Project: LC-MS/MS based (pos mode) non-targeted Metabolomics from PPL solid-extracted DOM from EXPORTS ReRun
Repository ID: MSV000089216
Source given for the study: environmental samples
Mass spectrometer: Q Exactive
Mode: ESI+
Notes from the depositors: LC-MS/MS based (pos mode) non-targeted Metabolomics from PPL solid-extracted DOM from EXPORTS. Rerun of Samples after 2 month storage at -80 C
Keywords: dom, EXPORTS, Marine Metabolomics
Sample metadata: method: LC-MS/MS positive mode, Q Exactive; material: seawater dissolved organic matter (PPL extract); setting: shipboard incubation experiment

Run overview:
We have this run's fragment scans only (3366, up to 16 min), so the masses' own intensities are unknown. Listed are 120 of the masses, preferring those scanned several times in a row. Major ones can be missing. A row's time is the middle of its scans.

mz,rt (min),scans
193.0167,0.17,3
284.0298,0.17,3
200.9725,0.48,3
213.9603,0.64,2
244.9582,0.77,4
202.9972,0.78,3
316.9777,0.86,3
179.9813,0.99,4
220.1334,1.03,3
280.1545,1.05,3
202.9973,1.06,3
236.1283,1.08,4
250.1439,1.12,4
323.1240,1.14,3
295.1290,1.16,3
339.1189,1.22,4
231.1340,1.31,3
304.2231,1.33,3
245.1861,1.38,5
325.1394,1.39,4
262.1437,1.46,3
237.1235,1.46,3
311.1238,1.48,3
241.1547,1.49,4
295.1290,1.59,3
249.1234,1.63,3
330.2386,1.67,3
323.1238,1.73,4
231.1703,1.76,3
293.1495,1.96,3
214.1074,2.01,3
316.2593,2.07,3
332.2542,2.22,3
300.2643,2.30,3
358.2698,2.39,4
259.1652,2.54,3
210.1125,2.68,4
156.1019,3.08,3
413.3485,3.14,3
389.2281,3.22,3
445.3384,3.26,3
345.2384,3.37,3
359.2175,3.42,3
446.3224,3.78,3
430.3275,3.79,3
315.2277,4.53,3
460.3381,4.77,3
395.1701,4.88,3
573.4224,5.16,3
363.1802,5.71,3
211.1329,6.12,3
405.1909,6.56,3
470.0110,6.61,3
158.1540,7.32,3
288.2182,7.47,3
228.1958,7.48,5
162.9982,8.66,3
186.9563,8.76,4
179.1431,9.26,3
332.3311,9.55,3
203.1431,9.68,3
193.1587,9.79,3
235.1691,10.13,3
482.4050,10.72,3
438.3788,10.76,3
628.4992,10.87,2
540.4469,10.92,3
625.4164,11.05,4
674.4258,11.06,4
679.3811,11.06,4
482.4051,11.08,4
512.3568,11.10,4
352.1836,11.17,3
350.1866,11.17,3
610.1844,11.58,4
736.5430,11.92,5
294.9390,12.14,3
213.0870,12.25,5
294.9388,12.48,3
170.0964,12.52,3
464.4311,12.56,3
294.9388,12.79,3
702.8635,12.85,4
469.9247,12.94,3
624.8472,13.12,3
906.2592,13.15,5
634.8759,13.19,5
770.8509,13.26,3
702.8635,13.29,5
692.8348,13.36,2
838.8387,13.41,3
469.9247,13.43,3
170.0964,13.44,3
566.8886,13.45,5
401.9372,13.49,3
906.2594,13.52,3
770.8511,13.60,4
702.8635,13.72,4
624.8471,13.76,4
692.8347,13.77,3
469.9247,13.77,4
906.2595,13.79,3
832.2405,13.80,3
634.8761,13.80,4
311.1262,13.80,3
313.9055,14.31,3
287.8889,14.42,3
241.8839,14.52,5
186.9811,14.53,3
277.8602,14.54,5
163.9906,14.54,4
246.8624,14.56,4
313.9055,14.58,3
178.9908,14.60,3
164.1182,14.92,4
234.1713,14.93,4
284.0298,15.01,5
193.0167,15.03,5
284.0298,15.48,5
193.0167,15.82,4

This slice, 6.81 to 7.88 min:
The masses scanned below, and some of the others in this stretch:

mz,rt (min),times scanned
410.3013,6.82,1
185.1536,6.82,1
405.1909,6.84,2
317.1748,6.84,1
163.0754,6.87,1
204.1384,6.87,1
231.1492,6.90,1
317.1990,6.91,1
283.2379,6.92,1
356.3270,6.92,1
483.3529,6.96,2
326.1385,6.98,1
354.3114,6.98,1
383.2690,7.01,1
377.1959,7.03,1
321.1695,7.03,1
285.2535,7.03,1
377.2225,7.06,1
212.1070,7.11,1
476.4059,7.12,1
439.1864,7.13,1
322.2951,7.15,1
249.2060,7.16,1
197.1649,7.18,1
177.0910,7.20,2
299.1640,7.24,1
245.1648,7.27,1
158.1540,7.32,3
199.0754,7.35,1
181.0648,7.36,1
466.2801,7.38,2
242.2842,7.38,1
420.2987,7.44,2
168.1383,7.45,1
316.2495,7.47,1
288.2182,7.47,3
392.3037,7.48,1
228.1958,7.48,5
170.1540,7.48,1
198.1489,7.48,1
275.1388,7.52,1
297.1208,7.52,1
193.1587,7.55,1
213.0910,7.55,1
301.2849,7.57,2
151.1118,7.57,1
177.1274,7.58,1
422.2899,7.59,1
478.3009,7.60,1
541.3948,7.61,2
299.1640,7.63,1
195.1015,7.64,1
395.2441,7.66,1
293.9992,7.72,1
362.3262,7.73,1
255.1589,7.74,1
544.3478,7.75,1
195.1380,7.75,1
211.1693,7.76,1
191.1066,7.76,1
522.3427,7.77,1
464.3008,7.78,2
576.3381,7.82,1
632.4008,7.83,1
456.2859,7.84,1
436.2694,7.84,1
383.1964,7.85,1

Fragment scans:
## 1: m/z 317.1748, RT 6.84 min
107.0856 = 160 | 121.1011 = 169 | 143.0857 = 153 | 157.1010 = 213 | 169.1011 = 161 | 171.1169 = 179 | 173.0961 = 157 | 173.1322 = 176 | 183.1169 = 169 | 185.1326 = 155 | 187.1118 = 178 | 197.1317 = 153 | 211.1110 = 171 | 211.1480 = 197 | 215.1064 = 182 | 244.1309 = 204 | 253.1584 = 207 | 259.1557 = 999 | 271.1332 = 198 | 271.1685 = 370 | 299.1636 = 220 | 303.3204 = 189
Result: Likely formula C19H24O4 ([M+H]+, ion C19H25O4+).
Peaks: 107.0856: C8H11+ | 121.1011: C9H13+ (loss of C10H12O4) | 143.0857: C11H11+ (loss of C8H14O4) | 157.1010: C12H13+ (loss of C7H12O4) | 169.1011: C13H13+ (loss of C6H12O4) | 171.1169: C13H15+ (loss of C6H10O4) | 173.0961: C12H13O+ (loss of C7H12O3) | 173.1322: C13H17+ (loss of C6H8O4) | 183.1169: C14H15+ (loss of C5H10O4) | 185.1326: C14H17+ (loss of C5H8O4) | 187.1118: C13H15O+ (loss of C6H10O3) | 211.1480: C16H19+ (loss of C3H6O4) | 215.1064: C14H15O2+ (loss of C5H10O2) | 253.1584: C18H21O+ (loss of CH2O2 + H2O) | 271.1332: C17H19O3+ (loss of C2H6O)

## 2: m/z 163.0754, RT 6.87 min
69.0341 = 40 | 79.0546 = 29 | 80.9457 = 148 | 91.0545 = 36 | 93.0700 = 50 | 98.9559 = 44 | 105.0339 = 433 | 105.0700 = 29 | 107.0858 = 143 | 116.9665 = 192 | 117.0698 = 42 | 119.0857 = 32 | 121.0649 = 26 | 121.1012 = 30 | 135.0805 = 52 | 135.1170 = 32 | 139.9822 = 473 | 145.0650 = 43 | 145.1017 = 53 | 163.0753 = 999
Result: Composition C10H11O2+; not identified further. This scan alone may not settle the call.

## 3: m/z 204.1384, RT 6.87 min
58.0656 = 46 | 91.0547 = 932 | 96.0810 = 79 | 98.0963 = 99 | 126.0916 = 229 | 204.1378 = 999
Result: Likely formula C13H17NO ([M+H]+, ion C13H18NO+).
Peaks: 58.0656: C3H8N+ (loss of C10H10O) | 91.0547: C7H7+ (loss of C6H11NO) | 96.0810: C6H10N+ (loss of C7H8O) | 98.0963: C6H12N+ (loss of C7H6O) | 126.0916: C7H12NO+ (loss of C6H6) | 204.1378: C13H18NO+ precursor

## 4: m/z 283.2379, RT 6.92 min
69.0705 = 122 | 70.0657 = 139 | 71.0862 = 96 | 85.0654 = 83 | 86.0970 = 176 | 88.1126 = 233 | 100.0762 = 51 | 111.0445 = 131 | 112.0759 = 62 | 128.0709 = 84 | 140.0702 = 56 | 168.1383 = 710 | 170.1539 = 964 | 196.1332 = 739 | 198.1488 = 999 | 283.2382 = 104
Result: Composition C16H31N2O2+; not identified further.
Peaks: 69.0705: C5H9+ | 70.0657: C4H8N+ | 71.0862: C5H11+ | 85.0654: C5H9O+ (loss of C11H22N2O) | 86.0970: C5H12N+ (loss of C11H19NO2) | 88.1126: C5H14N+ (loss of C11H17NO2) | 100.0762: C5H10NO+ (loss of C11H21NO) | 111.0445: C6H7O2+ (loss of C10H24N2) | 112.0759: C6H10NO+ (loss of C10H21NO) | 128.0709: C6H10NO2+ (loss of C10H21N) | 140.0702: C7H10NO2+ (loss of C9H21N) | 168.1383: C10H18NO+ (loss of C6H13NO) | 170.1539: C10H20NO+ (loss of C6H11NO) | 196.1332: C11H18NO2+ (loss of C5H13N) | 198.1488: C11H20NO2+ (loss of C5H11N) | 283.2382: C16H31N2O2+ precursor

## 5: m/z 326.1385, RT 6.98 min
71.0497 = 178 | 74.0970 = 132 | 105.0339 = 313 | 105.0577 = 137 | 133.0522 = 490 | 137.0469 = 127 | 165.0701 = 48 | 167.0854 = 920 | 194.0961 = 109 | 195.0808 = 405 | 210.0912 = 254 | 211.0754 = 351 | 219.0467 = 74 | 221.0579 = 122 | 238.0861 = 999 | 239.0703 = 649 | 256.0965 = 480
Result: Composition C19H20NO4+; not identified further.
Peaks: 71.0497: C4H7O+ | 74.0970: C4H12N+ | 105.0339: C7H5O+ | 105.0577: C7H7N+• | 133.0522: C8H7NO+• | 137.0469: C7H7NO2+• | 165.0701: C13H9+ (loss of C6H11NO4) | 167.0854: C13H11+ (loss of C6H9NO4) | 194.0961: C14H12N+ (loss of C5H8O4) | 195.0808: C14H11O+ (loss of C5H9NO3) | 210.0912: C14H12NO+ (loss of C5H8O3) | 211.0754: C14H11O2+ (loss of C5H9NO2) | 238.0861: C15H12NO2+ (loss of C4H8O2) | 239.0703: C15H11O3+ (loss of C4H9NO) | 256.0965: C15H14NO3+ (loss of C4H6O)

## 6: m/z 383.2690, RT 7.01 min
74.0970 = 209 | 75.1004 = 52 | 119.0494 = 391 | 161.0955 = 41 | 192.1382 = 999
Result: Composition C24H35N2O2+; not identified further.
Peaks: 74.0970: C4H12N+ | 119.0494: C8H7O+ | 161.0955: C11H13O+ | 192.1382: C12H18NO+ (loss of C12H17NO)

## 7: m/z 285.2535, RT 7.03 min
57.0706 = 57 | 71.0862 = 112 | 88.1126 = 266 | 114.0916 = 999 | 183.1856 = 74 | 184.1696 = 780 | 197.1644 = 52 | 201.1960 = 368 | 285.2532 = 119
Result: Likely formula C16H32N2O2 ([M+H]+, ion C16H33N2O2+). Likely class: Fatty Acyls.
Peaks: 57.0706: C4H9+ | 71.0862: C5H11+ | 88.1126: C5H14N+ (loss of C11H19NO2) | 114.0916: C6H12NO+ (loss of C10H21NO) | 183.1856: C11H23N2+ (loss of C5H10O2) | 184.1696: C11H22NO+ (loss of C5H11NO) | 197.1644: C11H21N2O+ (loss of C5H12O) | 201.1960: C11H25N2O+ (loss of C5H8O) | 285.2532: C16H33N2O2+ precursor
Chance of each structure for C16H32N2O2 [M+H]+: CCCCCNC(=O)CCCCCNC(=O)CCCC (in silico): 10% | not listed: 90%

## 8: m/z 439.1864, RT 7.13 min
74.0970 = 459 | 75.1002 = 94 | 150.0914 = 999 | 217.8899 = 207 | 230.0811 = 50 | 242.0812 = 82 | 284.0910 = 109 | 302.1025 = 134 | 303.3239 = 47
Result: Composition C24H27N2O6+; not identified further.
Peaks: 74.0970: C4H12N+ | 150.0914: C9H12NO+ | 230.0811: C13H12NO3+ | 242.0812: C14H12NO3+ (loss of C10H15NO3) | 302.1025: C16H16NO5+ (loss of C8H11NO)

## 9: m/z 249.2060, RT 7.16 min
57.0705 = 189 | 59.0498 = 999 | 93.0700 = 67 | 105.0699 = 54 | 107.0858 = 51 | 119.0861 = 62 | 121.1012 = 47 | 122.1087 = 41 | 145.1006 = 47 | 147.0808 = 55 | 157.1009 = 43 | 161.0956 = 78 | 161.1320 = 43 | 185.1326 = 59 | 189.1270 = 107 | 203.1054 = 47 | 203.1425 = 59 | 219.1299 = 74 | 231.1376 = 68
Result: Likely formula C13H28O4 ([M+H]+, ion C13H29O4+). Likely class: Organooxygen compounds.
Peaks: 57.0705: C4H9+ (loss of C9H20O4) | 59.0498: C3H7O+ (loss of C10H22O3) | 93.0700: C7H9+ | 105.0699: C8H9+ | 107.0858: C8H11+ | 119.0861: C9H11+ | 121.1012: C9H13+ | 161.1320: C12H17+

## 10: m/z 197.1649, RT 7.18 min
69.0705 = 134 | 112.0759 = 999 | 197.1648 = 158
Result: Composition C11H21N2O+; not identified further.
Peaks: 69.0705: C5H9+ (loss of C6H12N2O) | 112.0759: C6H10NO+ (loss of C5H11N) | 197.1648: C11H21N2O+ precursor

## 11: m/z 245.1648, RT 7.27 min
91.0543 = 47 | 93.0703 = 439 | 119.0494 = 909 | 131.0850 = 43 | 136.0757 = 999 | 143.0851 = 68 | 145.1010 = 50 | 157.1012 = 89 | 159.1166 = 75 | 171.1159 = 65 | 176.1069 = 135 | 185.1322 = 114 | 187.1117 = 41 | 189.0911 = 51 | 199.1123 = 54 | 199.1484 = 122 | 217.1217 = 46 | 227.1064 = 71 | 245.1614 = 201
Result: Composition C15H21N2O+; not identified further.
Peaks: 91.0543: C7H7+ (loss of C8H14N2O) | 93.0703: C7H9+ (loss of C8H12N2O) | 119.0494: C8H7O+ (loss of C7H14N2) | 131.0850: C10H11+ (loss of C5H10N2O) | 136.0757: C8H10NO+ (loss of C7H11N) | 143.0851: C11H11+ (loss of C4H10N2O) | 145.1010: C11H13+ (loss of C4H8N2O) | 157.1012: C12H13+ (loss of C3H8N2O) | 159.1166: C12H15+ (loss of C3H6N2O) | 176.1069: C11H14NO+ (loss of C4H7N) | 185.1322: C14H17+ (loss of CH4N2O) | 187.1117: C13H15O+ (loss of C2H6N2) | 199.1123: C14H15O+ (loss of CH6N2)

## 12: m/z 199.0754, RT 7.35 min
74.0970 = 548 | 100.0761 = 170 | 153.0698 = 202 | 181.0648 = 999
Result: Likely formula C13H10O2 ([M+H]+, ion C13H11O2+).
Peaks: 153.0698: C12H9+ (loss of CH2O2) | 181.0648: C13H9O+ (loss of H2O)
Chance of each structure for C13H10O2 [M+H]+: Xanthydrol, OC1c2ccccc2Oc2ccccc21: 5% | 4-phenylbenzoic-acid, O=C(O)c1ccc(-c2ccccc2)cc1: 4% | 2-phenylbenzoic acid, O=C(O)c1ccccc1-c1ccccc1: 3% | not listed: 88%

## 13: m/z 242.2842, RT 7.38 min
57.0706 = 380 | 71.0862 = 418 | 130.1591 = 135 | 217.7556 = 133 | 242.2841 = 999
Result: Composition C16H36N+; not identified further. Likely class: Organonitrogen compounds.
Peaks: 57.0706: C4H9+ (loss of C12H27N) | 71.0862: C5H11+ (loss of C11H25N) | 130.1591: C8H20N+ (loss of C8H16) | 242.2841: C16H36N+ precursor

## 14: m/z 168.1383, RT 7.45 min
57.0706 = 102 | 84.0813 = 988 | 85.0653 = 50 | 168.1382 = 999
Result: Likely formula C10H17NO ([M+H]+, ion C10H18NO+).
Peaks: 57.0706: C4H9+ (loss of C6H9NO) | 84.0813: C5H10N+ (loss of C5H8O) | 85.0653: C5H9O+ (loss of C5H9N) | 168.1382: C10H18NO+ precursor
Chance of each structure for C10H17NO [M+H]+: N-pent-4-ynylpentanamide, C#CCCCNC(=O)CCCC: 21% | 3-methyl-N-pent-4-ynylbutanamide, C#CCCCNC(=O)CC(C)C: 9% | not listed: 70%

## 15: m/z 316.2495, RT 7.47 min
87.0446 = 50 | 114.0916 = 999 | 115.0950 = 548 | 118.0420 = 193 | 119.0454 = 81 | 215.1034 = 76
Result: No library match. No formula scored well. By mass alone: 114.0916 C6H12NO+, 87.0446 C4H7O2+.

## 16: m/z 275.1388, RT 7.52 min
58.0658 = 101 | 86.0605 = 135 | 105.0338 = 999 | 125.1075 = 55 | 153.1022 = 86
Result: Tentative composition C15H19N2O3+.
Peaks: 58.0658: C3H8N+ | 86.0605: C4H8NO+ (loss of C11H11NO2) | 105.0338: C7H5O+ (loss of C8H14N2O2) | 125.1075: C7H13N2+ (loss of C8H6O3) | 153.1022: C8H13N2O+ (loss of C7H6O2)

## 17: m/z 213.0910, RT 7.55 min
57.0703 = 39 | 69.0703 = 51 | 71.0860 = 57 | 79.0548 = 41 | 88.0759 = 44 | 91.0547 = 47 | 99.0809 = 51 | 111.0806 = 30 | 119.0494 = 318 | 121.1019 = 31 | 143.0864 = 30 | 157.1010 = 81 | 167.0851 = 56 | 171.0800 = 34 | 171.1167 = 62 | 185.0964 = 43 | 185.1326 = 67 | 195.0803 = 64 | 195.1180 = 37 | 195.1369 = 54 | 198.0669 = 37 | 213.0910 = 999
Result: Composition C14H13O2+; not identified further.
Peaks: 79.0548: C6H7+ (loss of C8H6O2) | 91.0547: C7H7+ (loss of C7H6O2) | 119.0494: C8H7O+ (loss of C6H6O) | 143.0864: C11H11+ (loss of C3H2O2) | 157.1010: C12H13+ (loss of C2O2) | 167.0851: C13H11+ (loss of CH2O2) | 171.0800: C12H11O+ (loss of C2H2O) | 185.0964: C13H13O+ (loss of CO) | 195.0803: C14H11O+ (loss of H2O) | 213.0910: C14H13O2+ precursor
Chance of each structure for C14H12O2 [M+H]+: stilbene-4,4'-diol, Oc1ccc(C=Cc2ccc(O)cc2)cc1: 23% | not listed: 77%

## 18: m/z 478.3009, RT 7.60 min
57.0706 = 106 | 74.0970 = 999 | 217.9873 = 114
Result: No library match. Formula candidates: C23H44NO9+ 0.42. By mass alone: 74.0970 C4H12N+.

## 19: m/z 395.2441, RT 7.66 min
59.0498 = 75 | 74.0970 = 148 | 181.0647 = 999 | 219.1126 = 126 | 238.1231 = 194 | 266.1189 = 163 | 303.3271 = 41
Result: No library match. Formula candidates: C23H31N4O2+ 0.87. If right, neutral C23H30N4O2, [M+H]+. Under C23H31N4O2+: fragment formulas: 266.1189 C17H16NO2+, 238.1231 C16H16NO+, 219.1126 C12H15N2O2+, 181.0647 C13H9O+, 74.0970 C4H12N+, 59.0498 C3H7O+.

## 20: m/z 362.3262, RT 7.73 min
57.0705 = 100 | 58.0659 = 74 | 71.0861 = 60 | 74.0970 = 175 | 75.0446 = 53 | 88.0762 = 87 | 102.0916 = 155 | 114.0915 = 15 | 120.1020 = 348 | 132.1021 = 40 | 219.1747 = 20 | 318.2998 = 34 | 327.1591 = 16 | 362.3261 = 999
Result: Likely formula C20H44NO4 ([M]+, ion C20H44NO4+). Likely class: Organonitrogen compounds.
Peaks: 57.0705: C4H9+ | 58.0659: C3H8N+ | 71.0861: C5H11+ | 74.0970: C4H12N+ | 75.0446: C3H7O2+ | 88.0762: C4H10NO+ | 102.0916: C5H12NO+ | 114.0915: C6H12NO+ | 120.1020: C5H14NO2+ | 132.1021: C6H14NO2+ | 362.3261: C20H44NO4+ precursor
Chance of each structure for C20H44NO4 [M]+: CCCCCCCCCCCCOCC(O)C[N+](C)(CCO)CCO: 38% | not listed: 62%

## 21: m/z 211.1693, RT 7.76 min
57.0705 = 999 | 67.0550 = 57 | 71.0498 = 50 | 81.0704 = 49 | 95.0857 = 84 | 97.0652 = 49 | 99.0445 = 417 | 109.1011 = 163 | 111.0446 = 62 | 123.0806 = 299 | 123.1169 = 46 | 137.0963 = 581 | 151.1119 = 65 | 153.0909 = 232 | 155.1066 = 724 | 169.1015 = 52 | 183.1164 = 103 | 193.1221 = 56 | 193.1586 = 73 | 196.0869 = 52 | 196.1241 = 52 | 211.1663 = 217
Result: Likely formula C13H22O2 ([M+H]+, ion C13H23O2+).
Peaks: 57.0705: C4H9+ (loss of C9H14O2) | 67.0550: C5H7+ (loss of C8H16O2) | 71.0498: C4H7O+ (loss of C9H16O) | 81.0704: C6H9+ (loss of C7H14O2) | 95.0857: C7H11+ (loss of C6H12O2) | 97.0652: C6H9O+ (loss of C7H14O) | 99.0445: C5H7O2+ (loss of C8H16) | 109.1011: C8H13+ (loss of C5H10O2) | 111.0446: C6H7O2+ (loss of C7H16) | 123.0806: C8H11O+ (loss of C5H12O) | 123.1169: C9H15+ (loss of C4H8O2) | 137.0963: C9H13O+ (loss of C4H10O) | 151.1119: C10H15O+ (loss of C3H8O) | 153.0909: C9H13O2+ (loss of C4H10) | 155.1066: C9H15O2+ (loss of C4H8) | 193.1586: C13H21O+ (loss of H2O)

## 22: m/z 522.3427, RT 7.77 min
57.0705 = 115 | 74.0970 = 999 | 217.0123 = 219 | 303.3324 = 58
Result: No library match. No formula scored well. By mass alone: 74.0970 C4H12N+, 57.0705 C4H9+.

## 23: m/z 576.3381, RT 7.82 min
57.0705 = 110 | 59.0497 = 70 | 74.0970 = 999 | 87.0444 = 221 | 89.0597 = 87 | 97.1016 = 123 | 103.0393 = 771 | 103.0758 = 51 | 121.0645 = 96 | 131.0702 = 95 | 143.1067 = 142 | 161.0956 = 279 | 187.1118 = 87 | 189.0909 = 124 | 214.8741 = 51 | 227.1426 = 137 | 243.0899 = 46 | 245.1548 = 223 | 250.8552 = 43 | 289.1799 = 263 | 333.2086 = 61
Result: Composition C28H50NO11+; not identified further.
Peaks: 57.0705: C4H9+ | 59.0497: C3H7O+ | 87.0444: C4H7O2+ | 89.0597: C4H9O2+ | 97.1016: C7H13+ | 103.0393: C4H7O3+ | 103.0758: C5H11O2+ | 121.0645: C8H9O+ | 131.0702: C6H11O3+ | 143.1067: C8H15O2+ | 161.0956: C11H13O+ | 187.1118: C13H15O+ | 189.0909: C12H13O2+ | 227.1426: C16H19O+ | 245.1548: C16H21O2+ | 289.1799: C18H25O3+

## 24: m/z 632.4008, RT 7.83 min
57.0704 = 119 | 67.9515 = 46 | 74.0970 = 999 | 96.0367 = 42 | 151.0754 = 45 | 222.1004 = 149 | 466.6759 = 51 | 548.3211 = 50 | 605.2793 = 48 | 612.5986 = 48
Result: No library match. No formula scored well. By mass alone: 74.0970 C4H12N+, 57.0704 C4H9+.

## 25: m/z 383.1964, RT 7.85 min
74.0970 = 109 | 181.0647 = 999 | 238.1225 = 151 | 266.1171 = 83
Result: Likely formula C22H26N2O4 ([M+H]+, ion C22H27N2O4+).
Peaks: 74.0970: C4H12N+ | 181.0647: C13H9O+ | 238.1225: C16H16NO+ (loss of C6H11NO3)

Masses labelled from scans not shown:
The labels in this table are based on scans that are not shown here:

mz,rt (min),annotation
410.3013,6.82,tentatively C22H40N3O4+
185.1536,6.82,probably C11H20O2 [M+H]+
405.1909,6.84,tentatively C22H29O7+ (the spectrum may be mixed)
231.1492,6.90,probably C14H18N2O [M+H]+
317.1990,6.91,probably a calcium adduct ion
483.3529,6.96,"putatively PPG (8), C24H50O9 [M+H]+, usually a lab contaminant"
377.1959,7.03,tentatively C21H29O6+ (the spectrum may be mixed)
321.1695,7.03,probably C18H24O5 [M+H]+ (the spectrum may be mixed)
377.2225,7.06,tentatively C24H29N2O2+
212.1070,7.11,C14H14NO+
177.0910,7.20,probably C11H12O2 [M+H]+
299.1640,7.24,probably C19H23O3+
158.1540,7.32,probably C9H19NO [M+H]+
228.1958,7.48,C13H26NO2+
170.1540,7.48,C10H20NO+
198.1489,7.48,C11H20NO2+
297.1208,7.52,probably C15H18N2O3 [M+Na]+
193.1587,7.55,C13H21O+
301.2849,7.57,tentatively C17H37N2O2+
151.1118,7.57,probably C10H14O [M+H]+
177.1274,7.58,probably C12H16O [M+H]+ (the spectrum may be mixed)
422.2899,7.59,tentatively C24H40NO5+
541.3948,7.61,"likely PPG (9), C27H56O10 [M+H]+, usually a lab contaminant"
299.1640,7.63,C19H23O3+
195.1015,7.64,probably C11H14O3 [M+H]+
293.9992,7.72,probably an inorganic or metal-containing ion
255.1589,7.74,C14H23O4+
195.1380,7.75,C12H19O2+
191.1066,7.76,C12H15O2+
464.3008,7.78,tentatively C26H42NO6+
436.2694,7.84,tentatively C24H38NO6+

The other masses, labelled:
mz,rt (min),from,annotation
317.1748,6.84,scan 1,probably C19H24O4 [M+H]+
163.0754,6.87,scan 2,probably C10H11O2+
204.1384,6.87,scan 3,probably C13H17NO [M+H]+
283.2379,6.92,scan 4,C16H31N2O2+
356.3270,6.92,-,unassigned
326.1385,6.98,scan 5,C19H20NO4+
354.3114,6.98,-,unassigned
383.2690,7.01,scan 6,C24H35N2O2+
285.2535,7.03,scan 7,probably C16H32N2O2 [M+H]+
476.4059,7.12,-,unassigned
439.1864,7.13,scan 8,C24H27N2O6+
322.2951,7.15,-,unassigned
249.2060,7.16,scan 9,probably C13H28O4 [M+H]+
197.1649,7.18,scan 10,C11H21N2O+
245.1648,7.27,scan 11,C15H21N2O+
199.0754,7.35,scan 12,probably C13H10O2 [M+H]+
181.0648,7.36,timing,probably [M+H-H2O]+ of the molecule that gives 199.0754 (C13H10O2)
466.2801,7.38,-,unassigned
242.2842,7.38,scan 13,C16H36N+
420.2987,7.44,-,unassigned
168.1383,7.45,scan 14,probably C10H17NO [M+H]+
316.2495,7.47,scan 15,unassigned
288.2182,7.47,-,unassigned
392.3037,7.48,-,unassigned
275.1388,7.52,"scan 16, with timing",probably [M+H]+ of the molecule that gives 297.1208 (C15H18N2O3)
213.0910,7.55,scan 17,C14H13O2+
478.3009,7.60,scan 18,unassigned
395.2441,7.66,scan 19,unassigned
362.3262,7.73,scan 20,probably C20H44NO4 [M]+
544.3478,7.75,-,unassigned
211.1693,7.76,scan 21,probably C13H22O2 [M+H]+
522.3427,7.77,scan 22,unassigned
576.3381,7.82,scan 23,C28H50NO11+
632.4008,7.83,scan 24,unassigned
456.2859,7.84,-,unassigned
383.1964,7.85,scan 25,probably C22H26N2O4 [M+H]+

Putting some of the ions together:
- At 7.35 min, 2 masses probably come from one molecule, C13H10O2: 199.0754 [M+H]+ and 181.0648 [M+H-H2O]+.
- At 7.52 min, 2 masses probably come from one molecule, C15H18N2O3: 297.1208 [M+Na]+ and 275.1388 [M+H]+.